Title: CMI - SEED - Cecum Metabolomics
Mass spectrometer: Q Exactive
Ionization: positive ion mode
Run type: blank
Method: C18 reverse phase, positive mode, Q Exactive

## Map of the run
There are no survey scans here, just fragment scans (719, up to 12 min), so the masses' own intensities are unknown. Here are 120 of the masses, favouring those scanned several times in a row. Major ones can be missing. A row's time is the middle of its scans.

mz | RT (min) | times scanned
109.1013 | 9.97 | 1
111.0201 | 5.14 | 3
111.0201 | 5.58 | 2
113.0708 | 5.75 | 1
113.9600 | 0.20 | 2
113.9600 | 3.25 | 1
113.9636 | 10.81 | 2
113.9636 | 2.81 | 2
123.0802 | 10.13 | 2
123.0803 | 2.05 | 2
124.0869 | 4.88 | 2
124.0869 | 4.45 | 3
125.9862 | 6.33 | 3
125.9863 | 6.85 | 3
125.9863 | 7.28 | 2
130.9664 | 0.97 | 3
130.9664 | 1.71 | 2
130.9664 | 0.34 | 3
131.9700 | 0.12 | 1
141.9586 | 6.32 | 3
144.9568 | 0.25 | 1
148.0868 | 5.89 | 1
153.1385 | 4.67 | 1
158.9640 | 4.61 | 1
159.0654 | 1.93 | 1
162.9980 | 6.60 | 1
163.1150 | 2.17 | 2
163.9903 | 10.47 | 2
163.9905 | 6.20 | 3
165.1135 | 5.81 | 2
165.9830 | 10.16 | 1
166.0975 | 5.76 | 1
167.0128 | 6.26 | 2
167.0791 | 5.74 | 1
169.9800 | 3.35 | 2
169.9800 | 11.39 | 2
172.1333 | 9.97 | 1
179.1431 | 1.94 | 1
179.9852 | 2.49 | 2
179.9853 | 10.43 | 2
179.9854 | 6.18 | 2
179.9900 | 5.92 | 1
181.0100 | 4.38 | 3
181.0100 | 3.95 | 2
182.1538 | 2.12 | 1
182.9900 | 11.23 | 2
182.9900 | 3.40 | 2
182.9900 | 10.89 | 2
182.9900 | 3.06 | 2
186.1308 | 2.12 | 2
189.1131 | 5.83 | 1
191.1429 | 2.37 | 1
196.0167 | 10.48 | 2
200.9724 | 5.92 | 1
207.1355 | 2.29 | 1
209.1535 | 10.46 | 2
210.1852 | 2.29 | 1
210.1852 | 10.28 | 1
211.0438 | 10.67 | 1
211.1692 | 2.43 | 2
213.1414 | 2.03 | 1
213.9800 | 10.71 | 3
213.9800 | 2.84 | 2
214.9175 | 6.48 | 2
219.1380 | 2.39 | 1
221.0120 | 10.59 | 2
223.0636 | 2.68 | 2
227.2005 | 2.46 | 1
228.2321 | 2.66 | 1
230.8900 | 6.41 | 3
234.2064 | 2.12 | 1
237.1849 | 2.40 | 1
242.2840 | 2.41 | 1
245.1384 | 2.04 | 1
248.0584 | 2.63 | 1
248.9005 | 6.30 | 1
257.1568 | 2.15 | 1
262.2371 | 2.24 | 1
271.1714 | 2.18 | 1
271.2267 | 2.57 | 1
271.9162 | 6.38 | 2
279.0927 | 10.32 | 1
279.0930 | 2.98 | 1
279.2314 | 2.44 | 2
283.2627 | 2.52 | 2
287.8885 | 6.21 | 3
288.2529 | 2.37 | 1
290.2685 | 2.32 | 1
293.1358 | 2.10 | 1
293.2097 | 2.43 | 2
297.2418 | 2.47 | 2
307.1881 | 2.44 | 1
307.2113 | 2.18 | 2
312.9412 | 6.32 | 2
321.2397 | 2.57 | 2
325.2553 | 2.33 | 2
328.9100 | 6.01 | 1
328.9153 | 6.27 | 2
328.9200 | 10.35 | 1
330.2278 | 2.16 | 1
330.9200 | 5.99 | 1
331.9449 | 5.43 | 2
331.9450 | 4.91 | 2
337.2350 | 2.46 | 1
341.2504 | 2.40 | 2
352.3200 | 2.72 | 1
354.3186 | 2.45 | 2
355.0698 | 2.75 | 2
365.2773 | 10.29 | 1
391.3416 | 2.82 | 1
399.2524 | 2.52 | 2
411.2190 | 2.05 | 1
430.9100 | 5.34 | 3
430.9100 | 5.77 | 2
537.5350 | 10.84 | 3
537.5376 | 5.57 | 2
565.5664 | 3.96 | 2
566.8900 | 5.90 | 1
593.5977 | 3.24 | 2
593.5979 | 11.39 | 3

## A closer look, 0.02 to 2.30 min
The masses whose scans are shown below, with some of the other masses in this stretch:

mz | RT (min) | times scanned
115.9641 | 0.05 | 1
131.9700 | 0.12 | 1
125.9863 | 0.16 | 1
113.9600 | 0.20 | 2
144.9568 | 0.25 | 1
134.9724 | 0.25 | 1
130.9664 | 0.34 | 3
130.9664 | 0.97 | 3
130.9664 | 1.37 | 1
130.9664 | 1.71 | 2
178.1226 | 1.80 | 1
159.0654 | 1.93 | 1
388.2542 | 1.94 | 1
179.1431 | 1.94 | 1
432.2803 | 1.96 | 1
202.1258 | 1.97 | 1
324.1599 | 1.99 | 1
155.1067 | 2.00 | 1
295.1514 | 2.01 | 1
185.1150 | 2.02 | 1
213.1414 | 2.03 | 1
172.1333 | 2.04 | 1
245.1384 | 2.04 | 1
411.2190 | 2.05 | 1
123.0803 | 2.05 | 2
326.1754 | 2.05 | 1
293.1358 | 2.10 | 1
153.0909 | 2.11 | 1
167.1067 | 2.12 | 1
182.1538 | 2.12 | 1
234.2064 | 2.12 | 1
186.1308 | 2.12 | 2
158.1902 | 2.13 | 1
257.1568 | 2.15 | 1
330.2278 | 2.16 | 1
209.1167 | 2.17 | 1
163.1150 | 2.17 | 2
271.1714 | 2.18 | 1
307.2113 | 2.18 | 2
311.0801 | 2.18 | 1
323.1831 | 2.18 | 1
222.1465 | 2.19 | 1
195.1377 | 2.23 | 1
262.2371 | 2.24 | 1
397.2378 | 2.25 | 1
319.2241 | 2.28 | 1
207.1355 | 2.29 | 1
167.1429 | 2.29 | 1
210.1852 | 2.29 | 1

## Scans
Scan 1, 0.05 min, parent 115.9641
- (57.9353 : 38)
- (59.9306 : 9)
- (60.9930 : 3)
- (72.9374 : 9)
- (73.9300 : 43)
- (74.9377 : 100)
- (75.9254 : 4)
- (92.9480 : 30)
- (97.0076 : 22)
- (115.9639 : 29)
Likely inorganic or metal-containing ion. (p = 0.80)

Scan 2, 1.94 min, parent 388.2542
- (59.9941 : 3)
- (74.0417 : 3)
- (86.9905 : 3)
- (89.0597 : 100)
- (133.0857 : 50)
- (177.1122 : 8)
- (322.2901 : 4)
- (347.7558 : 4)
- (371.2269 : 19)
Likely Octaethylene glycol, OCCOCCOCCOCCOCCOCCOCCOCCO (C16H34O9, [M+NH4]+). (p = 0.89). Class: Organooxygen compounds.
Structure candidates for C16H34O9 [M+NH4]+, most likely first:
Octaethylene glycol, OCCOCCOCCOCCOCCOCCOCCOCCO 0.89
something else 0.11
Fragment ions:
371.2269 C16H35O9+ loss of NH3
177.1122 C8H17O4+ (piece *CCOCCOCCOCCO)
133.0857 C6H13O3+ (piece *CCOCCOCCO)
89.0597 C4H9O2+ (piece *CCOCCO)

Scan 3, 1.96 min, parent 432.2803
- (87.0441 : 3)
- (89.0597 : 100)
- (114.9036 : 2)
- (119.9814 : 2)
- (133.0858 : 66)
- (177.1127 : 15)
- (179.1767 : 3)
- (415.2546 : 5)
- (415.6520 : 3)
Likely Nonaethylene glycol, OCCOCCOCCOCCOCCOCCOCCOCCOCCO (C18H38O10, [M+NH4]+). (p = 0.87). Class: Organooxygen compounds.
Structure candidates for C18H38O10 [M+NH4]+, most likely first:
Nonaethylene glycol, OCCOCCOCCOCCOCCOCCOCCOCCOCCO 0.87
something else 0.13
Fragment ions:
415.2546 C18H39O10+ loss of NH3
177.1127 C8H17O4+ (piece *CCOCCOCCOCCO)
133.0858 C6H13O3+ (piece *CCOCCOCCO)
89.0597 C4H9O2+ (piece *CCOCCO)

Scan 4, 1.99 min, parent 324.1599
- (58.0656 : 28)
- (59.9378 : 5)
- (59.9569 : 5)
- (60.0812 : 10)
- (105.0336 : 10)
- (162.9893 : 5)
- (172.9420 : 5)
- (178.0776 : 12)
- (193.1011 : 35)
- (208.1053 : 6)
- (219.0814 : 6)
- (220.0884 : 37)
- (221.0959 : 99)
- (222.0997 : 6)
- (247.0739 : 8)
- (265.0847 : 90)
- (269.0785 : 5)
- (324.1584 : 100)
Ion formula C20H22NO3+; adduct and structure open. (p = 1.00).
Fragment ions:
324.1584 precursor
265.0847 C17H13O3+ loss of C3H9N
221.0959 C16H13O+ loss of C4H9NO2
220.0884 C16H12O+•
219.0814 C16H11O+ loss of C4H11NO2
193.1011 C15H13+ loss of C5H9NO3
178.0776 C14H10+•
105.0336 C7H5O+
60.0812 C3H10N+
58.0656 C3H8N+

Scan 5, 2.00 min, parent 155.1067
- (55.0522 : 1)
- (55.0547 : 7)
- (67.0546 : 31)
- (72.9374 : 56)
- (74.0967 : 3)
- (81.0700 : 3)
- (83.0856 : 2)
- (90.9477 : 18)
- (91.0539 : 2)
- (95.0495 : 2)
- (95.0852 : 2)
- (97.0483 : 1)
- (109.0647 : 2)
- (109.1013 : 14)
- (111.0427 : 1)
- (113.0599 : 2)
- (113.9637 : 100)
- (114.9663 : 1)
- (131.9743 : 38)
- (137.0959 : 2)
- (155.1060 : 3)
Likely formula C9H14O2 ([M+H]+, ion C9H15O2+). Much of the strong signal is not assigned to this ion.

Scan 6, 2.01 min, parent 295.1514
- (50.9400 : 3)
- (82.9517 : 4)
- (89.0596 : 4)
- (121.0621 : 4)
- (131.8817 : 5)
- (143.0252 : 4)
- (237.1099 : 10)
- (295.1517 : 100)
Ion formula probably C14H24NaO5+. (p = 0.74).
Fragment ions:
295.1517 precursor
237.1099 C11H18NaO4+ loss of C3H6O
121.0621 C6H10NaO+ loss of C8H14O4
89.0596 C4H9O2+

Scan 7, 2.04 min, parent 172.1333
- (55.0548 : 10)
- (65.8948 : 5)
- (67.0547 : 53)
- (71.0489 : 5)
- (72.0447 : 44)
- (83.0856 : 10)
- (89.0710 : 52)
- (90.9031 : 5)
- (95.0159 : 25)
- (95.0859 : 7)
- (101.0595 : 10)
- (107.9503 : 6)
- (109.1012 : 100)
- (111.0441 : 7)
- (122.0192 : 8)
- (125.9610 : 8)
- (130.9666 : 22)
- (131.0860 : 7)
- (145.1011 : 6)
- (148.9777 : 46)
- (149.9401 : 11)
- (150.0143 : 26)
Likely formula C9H17NO2 ([M+H]+, ion C9H18NO2+). (p = 0.89).
Structure candidates for C9H17NO2 [M+H]+, most likely first:
gabapentin, NCC1(CC(=O)O)CCCCC1 0.13
4-(2-aminoethyl)cyclohexane-1-carboxylic acid, NCCC1CCC(C(=O)O)CC1 0.04
something else 0.83
Fragment ions:
109.1012 C8H13+ loss of CH5NO2
101.0595 C5H9O2+ loss of C4H9N
95.0859 C7H11+ loss of C2H7NO2
83.0856 C6H11+ loss of C3H7NO2
72.0447 C3H6NO+ loss of C6H12O
71.0489 C4H7O+ loss of C5H11NO
67.0547 C5H7+ loss of C4H11NO2
55.0548 C4H7+ loss of C5H11NO2

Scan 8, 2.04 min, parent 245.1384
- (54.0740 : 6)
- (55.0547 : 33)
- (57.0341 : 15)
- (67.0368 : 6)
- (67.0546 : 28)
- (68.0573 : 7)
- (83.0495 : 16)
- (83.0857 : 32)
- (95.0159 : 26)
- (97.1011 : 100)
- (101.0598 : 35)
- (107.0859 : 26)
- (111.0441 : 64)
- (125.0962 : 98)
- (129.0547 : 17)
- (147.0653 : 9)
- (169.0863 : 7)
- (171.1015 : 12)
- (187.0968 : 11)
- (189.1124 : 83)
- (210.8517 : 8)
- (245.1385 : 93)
Ion formula C12H21O5+; adduct and structure open. (p = 1.00).
Fragment ions:
245.1385 precursor
189.1124 C9H17O4+ loss of C3H4O
187.0968 C9H15O4+ loss of C3H6O
171.1015 C9H15O3+ loss of C3H6O2
169.0863 C9H13O3+ loss of C3H8O2
147.0653 C6H11O4+ loss of C6H10O
129.0547 C6H9O3+ loss of C6H12O2
125.0962 C8H13O+ loss of C4H8O4
111.0441 C6H7O2+ loss of C6H14O3
107.0859 C8H11+ loss of C4H10O5
101.0598 C5H9O2+ loss of C7H12O3
97.1011 C7H13+ loss of C5H8O5
83.0857 C6H11+ loss of C6H10O5
83.0495 C5H7O+ loss of C7H14O4
67.0546 C5H7+ loss of C7H14O5
57.0341 C3H5O+ loss of C9H16O4
55.0547 C4H7+ loss of C8H14O5

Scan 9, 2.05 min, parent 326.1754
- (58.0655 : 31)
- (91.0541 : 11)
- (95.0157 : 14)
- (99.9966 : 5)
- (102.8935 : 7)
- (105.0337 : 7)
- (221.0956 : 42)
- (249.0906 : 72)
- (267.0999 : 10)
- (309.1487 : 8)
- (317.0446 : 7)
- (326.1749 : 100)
Ion formula C20H24NO3+; adduct and structure open. (p = 1.00).
Fragment ions:
326.1749 precursor
309.1487 C20H21O3+ loss of NH3
249.0906 C17H13O2+
221.0956 C16H13O+ loss of C4H11NO2
105.0337 C7H5O+
91.0541 C7H7+
58.0655 C3H8N+

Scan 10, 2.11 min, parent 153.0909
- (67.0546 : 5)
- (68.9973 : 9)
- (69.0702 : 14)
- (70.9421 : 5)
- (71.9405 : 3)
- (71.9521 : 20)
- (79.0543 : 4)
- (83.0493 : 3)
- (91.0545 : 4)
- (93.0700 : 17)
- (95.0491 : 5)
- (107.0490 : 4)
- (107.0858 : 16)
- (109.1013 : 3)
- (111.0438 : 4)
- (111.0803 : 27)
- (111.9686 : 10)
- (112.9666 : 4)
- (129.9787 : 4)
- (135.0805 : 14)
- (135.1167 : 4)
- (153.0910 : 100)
Ion formula C9H13O2+; adduct and structure open. (p = 1.00).
Fragment ions:
153.0910 precursor
135.0805 C9H11O+ loss of H2O
111.0803 C7H11O+ loss of C2H2O
111.0438 C6H7O2+ loss of C3H6
109.1013 C8H13+ loss of CO2
107.0858 C8H11+ loss of CH2O2
107.0490 C7H7O+ loss of C2H6O
95.0491 C6H7O+ loss of C3H6O
93.0700 C7H9+ loss of C2H4O2
91.0545 C7H7+ loss of C2H6O2
83.0493 C5H7O+ loss of C4H6O
79.0543 C6H7+ loss of C3H6O2
69.0702 C5H9+ loss of C4H4O2
68.9973 C3HO2+ loss of C6H12
67.0546 C5H7+ loss of C4H6O2

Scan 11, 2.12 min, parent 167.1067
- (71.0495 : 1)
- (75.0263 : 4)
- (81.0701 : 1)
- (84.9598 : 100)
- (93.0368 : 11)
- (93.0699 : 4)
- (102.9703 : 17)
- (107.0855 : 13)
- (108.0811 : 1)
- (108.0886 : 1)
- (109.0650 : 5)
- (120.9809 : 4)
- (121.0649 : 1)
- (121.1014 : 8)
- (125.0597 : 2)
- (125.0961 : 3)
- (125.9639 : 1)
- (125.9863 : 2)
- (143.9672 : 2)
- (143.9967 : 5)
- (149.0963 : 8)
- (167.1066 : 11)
Ion formula probably C10H15O2+. Much of the strong signal is not assigned to this ion.

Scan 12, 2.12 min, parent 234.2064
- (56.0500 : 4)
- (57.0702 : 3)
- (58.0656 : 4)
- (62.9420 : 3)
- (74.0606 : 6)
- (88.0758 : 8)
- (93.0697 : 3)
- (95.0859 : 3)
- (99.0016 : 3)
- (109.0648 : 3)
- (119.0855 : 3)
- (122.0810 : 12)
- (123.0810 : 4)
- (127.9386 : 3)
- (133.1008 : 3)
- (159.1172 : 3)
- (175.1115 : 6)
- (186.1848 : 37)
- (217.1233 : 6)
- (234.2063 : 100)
Likely formula C12H27NO3 ([M+H]+, ion C12H28NO3+). (p = 0.77). Class: Organonitrogen compounds.
Structure candidates for C12H27NO3 [M+H]+, most likely first:
N,N-bis(2-hydroxyethyl)octan-1-amine oxide, CCCCCCCC[N+]([O-])(CCO)CCO 0.52
CCCCC(CC)C[N+]([O-])(CCO)CCO (in silico) 0.03
something else 0.45
Fragment ions:
234.2063 precursor
186.1848 C11H24NO+ loss of CH4O2
123.0810 C8H11O+
122.0810 C4H12NO3+ loss of C8H16
119.0855 C9H11+
109.0648 C7H9O+
95.0859 C7H11+
93.0697 C7H9+
88.0758 C4H10NO+ loss of C8H18O2
74.0606 C3H8NO+ loss of C9H20O2
58.0656 C3H8N+ loss of C9H20O3
57.0702 C4H9+ loss of C8H19NO3
56.0500 C3H6N+

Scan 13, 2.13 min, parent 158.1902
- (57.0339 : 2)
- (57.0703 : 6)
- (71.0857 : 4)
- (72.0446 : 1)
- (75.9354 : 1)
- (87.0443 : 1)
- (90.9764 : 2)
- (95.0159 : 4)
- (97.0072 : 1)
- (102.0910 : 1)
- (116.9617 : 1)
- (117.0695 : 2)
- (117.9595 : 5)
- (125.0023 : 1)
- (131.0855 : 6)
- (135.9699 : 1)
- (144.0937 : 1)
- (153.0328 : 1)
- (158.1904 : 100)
Ion formula C10H24N+; adduct and structure open.

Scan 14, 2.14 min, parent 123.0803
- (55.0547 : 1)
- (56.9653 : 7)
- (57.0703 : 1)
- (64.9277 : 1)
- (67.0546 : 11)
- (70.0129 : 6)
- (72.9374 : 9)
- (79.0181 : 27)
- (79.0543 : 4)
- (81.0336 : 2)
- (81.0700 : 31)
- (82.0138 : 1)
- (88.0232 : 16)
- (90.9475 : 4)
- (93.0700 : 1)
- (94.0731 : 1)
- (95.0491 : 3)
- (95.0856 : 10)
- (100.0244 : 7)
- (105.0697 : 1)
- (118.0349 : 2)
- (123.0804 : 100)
Likely formula C8H10O ([M+H]+, ion C8H11O+). (p = 0.99).
Fragment ions:
123.0804 precursor
95.0856 C7H11+ loss of CO
95.0491 C6H7O+ loss of C2H4
81.0700 C6H9+ loss of C2H2O
81.0336 C5H5O+ loss of C3H6
79.0543 C6H7+ loss of C2H4O
79.0181 C5H3O+ loss of C3H8
67.0546 C5H7+ loss of C3H4O
55.0547 C4H7+ loss of C4H4O

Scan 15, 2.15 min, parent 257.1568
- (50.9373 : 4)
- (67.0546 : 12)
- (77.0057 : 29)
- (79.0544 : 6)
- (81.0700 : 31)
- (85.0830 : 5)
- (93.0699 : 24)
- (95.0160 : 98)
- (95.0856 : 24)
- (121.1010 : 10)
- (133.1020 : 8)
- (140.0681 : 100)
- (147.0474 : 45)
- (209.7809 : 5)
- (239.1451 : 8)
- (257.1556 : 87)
No confident formula. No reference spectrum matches.

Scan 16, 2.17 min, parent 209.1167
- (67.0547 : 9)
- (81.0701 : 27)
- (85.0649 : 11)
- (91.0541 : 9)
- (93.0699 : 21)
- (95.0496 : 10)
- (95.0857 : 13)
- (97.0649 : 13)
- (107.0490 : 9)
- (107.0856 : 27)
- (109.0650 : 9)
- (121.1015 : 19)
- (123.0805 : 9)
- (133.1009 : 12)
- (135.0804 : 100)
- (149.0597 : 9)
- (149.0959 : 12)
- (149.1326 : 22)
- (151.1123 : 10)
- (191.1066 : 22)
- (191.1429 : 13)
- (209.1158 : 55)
Ion formula C12H17O3+; adduct and structure open. This scan alone may not settle the call. (p = 0.97).
Fragment ions:
209.1158 precursor
191.1066 C12H15O2+ loss of H2O
151.1123 C10H15O+ loss of C2H2O2
149.0959 C10H13O+ loss of C2H4O2
149.0597 C9H9O2+ loss of C3H8O
135.0804 C9H11O+ loss of C3H6O2
133.1009 C10H13+ loss of C2H4O3
123.0805 C8H11O+ loss of C4H6O2
121.1015 C9H13+ loss of C3H4O3
109.0650 C7H9O+ loss of C5H8O2
107.0856 C8H11+ loss of C4H6O3
107.0490 C7H7O+ loss of C5H10O2
97.0649 C6H9O+ loss of C6H8O2
95.0857 C7H11+ loss of C5H6O3
95.0496 C6H7O+ loss of C6H10O2
93.0699 C7H9+ loss of C5H8O3
91.0541 C7H7+ loss of C5H10O3
85.0649 C5H9O+ loss of C7H8O2
81.0701 C6H9+ loss of C6H8O3
67.0547 C5H7+ loss of C7H10O3

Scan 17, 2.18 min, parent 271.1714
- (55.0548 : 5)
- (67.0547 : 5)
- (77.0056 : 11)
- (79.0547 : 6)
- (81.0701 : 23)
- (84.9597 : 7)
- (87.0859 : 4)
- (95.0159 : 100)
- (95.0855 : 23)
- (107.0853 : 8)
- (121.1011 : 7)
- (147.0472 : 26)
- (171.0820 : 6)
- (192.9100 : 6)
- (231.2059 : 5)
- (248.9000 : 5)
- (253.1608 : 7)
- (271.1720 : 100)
Candidate ion formulas, none certain: C15H27O2S+ 0.72. Assuming C15H27O2S+: assigned ions: 147.0472 C6H11O2S+, 121.1011 C9H13+, 107.0853 C8H11+, 95.0855 C7H11+, 95.0159 C2H7O2S+, 81.0701 C6H9+, 79.0547 C6H7+, 77.0056 C2H5OS+, 67.0547 C5H7+, 55.0548 C4H7+. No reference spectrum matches.

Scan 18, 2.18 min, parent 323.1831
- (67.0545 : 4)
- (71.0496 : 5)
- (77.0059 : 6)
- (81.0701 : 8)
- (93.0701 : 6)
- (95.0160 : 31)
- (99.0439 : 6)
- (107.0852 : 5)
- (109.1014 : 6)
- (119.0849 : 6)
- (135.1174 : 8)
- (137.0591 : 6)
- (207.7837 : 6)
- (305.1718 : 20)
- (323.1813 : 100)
Precursor loses H2O to 305.1718. Candidate ion formulas, none certain: C14H31N2O2S2+ 0.20. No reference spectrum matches.

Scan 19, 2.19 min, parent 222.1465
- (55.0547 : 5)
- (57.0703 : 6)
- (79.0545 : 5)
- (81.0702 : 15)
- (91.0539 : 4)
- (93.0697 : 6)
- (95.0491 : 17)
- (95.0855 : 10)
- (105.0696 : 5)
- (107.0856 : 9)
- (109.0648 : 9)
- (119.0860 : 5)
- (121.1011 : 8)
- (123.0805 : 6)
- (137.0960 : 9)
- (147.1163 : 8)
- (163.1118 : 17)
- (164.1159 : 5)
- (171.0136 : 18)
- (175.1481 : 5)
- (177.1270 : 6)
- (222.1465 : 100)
No confident formula. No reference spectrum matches.

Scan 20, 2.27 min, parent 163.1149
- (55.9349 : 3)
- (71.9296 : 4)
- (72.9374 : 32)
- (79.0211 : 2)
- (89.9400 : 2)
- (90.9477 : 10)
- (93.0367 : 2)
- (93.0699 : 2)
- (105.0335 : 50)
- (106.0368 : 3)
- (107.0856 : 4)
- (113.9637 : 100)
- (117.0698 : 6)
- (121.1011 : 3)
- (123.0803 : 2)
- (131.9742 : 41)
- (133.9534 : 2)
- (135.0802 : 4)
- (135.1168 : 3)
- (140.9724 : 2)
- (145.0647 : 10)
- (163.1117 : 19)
Ion formula C8H19OS+; adduct and structure open. This scan alone may not settle the call. Much of the strong signal is not assigned to this ion.

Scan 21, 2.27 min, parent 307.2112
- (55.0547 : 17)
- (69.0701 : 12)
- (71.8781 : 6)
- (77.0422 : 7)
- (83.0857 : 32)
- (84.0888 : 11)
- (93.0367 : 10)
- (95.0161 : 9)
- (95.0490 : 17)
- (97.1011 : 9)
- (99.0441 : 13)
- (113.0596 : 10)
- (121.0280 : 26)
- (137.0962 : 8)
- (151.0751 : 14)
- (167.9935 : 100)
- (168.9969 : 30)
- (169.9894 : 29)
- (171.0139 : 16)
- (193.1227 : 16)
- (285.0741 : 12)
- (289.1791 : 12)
No confident formula. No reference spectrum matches.

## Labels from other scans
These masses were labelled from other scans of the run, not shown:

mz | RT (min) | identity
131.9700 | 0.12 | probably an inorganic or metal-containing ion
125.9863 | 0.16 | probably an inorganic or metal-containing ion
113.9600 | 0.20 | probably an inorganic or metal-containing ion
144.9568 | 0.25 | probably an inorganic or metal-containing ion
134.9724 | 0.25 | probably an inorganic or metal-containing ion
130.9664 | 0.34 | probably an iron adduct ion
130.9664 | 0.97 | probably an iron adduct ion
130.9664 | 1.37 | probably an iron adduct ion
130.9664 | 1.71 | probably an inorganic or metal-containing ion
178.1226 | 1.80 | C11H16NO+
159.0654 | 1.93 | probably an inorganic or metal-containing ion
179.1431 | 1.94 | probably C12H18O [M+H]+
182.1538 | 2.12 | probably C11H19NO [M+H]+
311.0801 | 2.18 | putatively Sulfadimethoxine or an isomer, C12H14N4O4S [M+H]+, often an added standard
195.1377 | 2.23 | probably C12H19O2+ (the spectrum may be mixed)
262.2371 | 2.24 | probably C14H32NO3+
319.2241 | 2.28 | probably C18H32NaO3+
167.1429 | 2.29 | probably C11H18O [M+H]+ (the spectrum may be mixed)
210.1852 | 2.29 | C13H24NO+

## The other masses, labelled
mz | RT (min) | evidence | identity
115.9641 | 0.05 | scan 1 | probably an inorganic or metal-containing ion
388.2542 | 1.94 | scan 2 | likely Octaethylene glycol, C16H34O9 [M+NH4]+, usually a lab contaminant
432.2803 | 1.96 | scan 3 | likely Nonaethylene glycol, C18H38O10 [M+NH4]+, usually a lab contaminant
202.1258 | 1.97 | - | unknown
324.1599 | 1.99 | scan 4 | C20H22NO3+
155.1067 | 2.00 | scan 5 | probably C9H14O2 [M+H]+ (the spectrum may be mixed)
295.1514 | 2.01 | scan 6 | tentatively C14H24NaO5+
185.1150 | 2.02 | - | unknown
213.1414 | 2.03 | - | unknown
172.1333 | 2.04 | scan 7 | probably C9H17NO2 [M+H]+
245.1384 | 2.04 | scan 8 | C12H21O5+
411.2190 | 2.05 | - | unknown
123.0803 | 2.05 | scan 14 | probably C8H10O [M+H]+
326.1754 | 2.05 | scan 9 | C20H24NO3+
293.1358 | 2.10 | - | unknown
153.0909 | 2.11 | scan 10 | C9H13O2+
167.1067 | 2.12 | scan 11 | tentatively C10H15O2+ (the spectrum may be mixed)
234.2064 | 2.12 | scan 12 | probably C12H27NO3 [M+H]+
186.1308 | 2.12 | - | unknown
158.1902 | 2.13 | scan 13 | probably C10H24N+
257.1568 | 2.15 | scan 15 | unknown
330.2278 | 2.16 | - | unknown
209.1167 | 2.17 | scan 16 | probably C12H17O3+
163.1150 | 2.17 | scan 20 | probably C8H19OS+ (the spectrum may be mixed)
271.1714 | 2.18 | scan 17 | unknown
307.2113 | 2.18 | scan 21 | unknown
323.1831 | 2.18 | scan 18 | unknown
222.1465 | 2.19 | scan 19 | unknown
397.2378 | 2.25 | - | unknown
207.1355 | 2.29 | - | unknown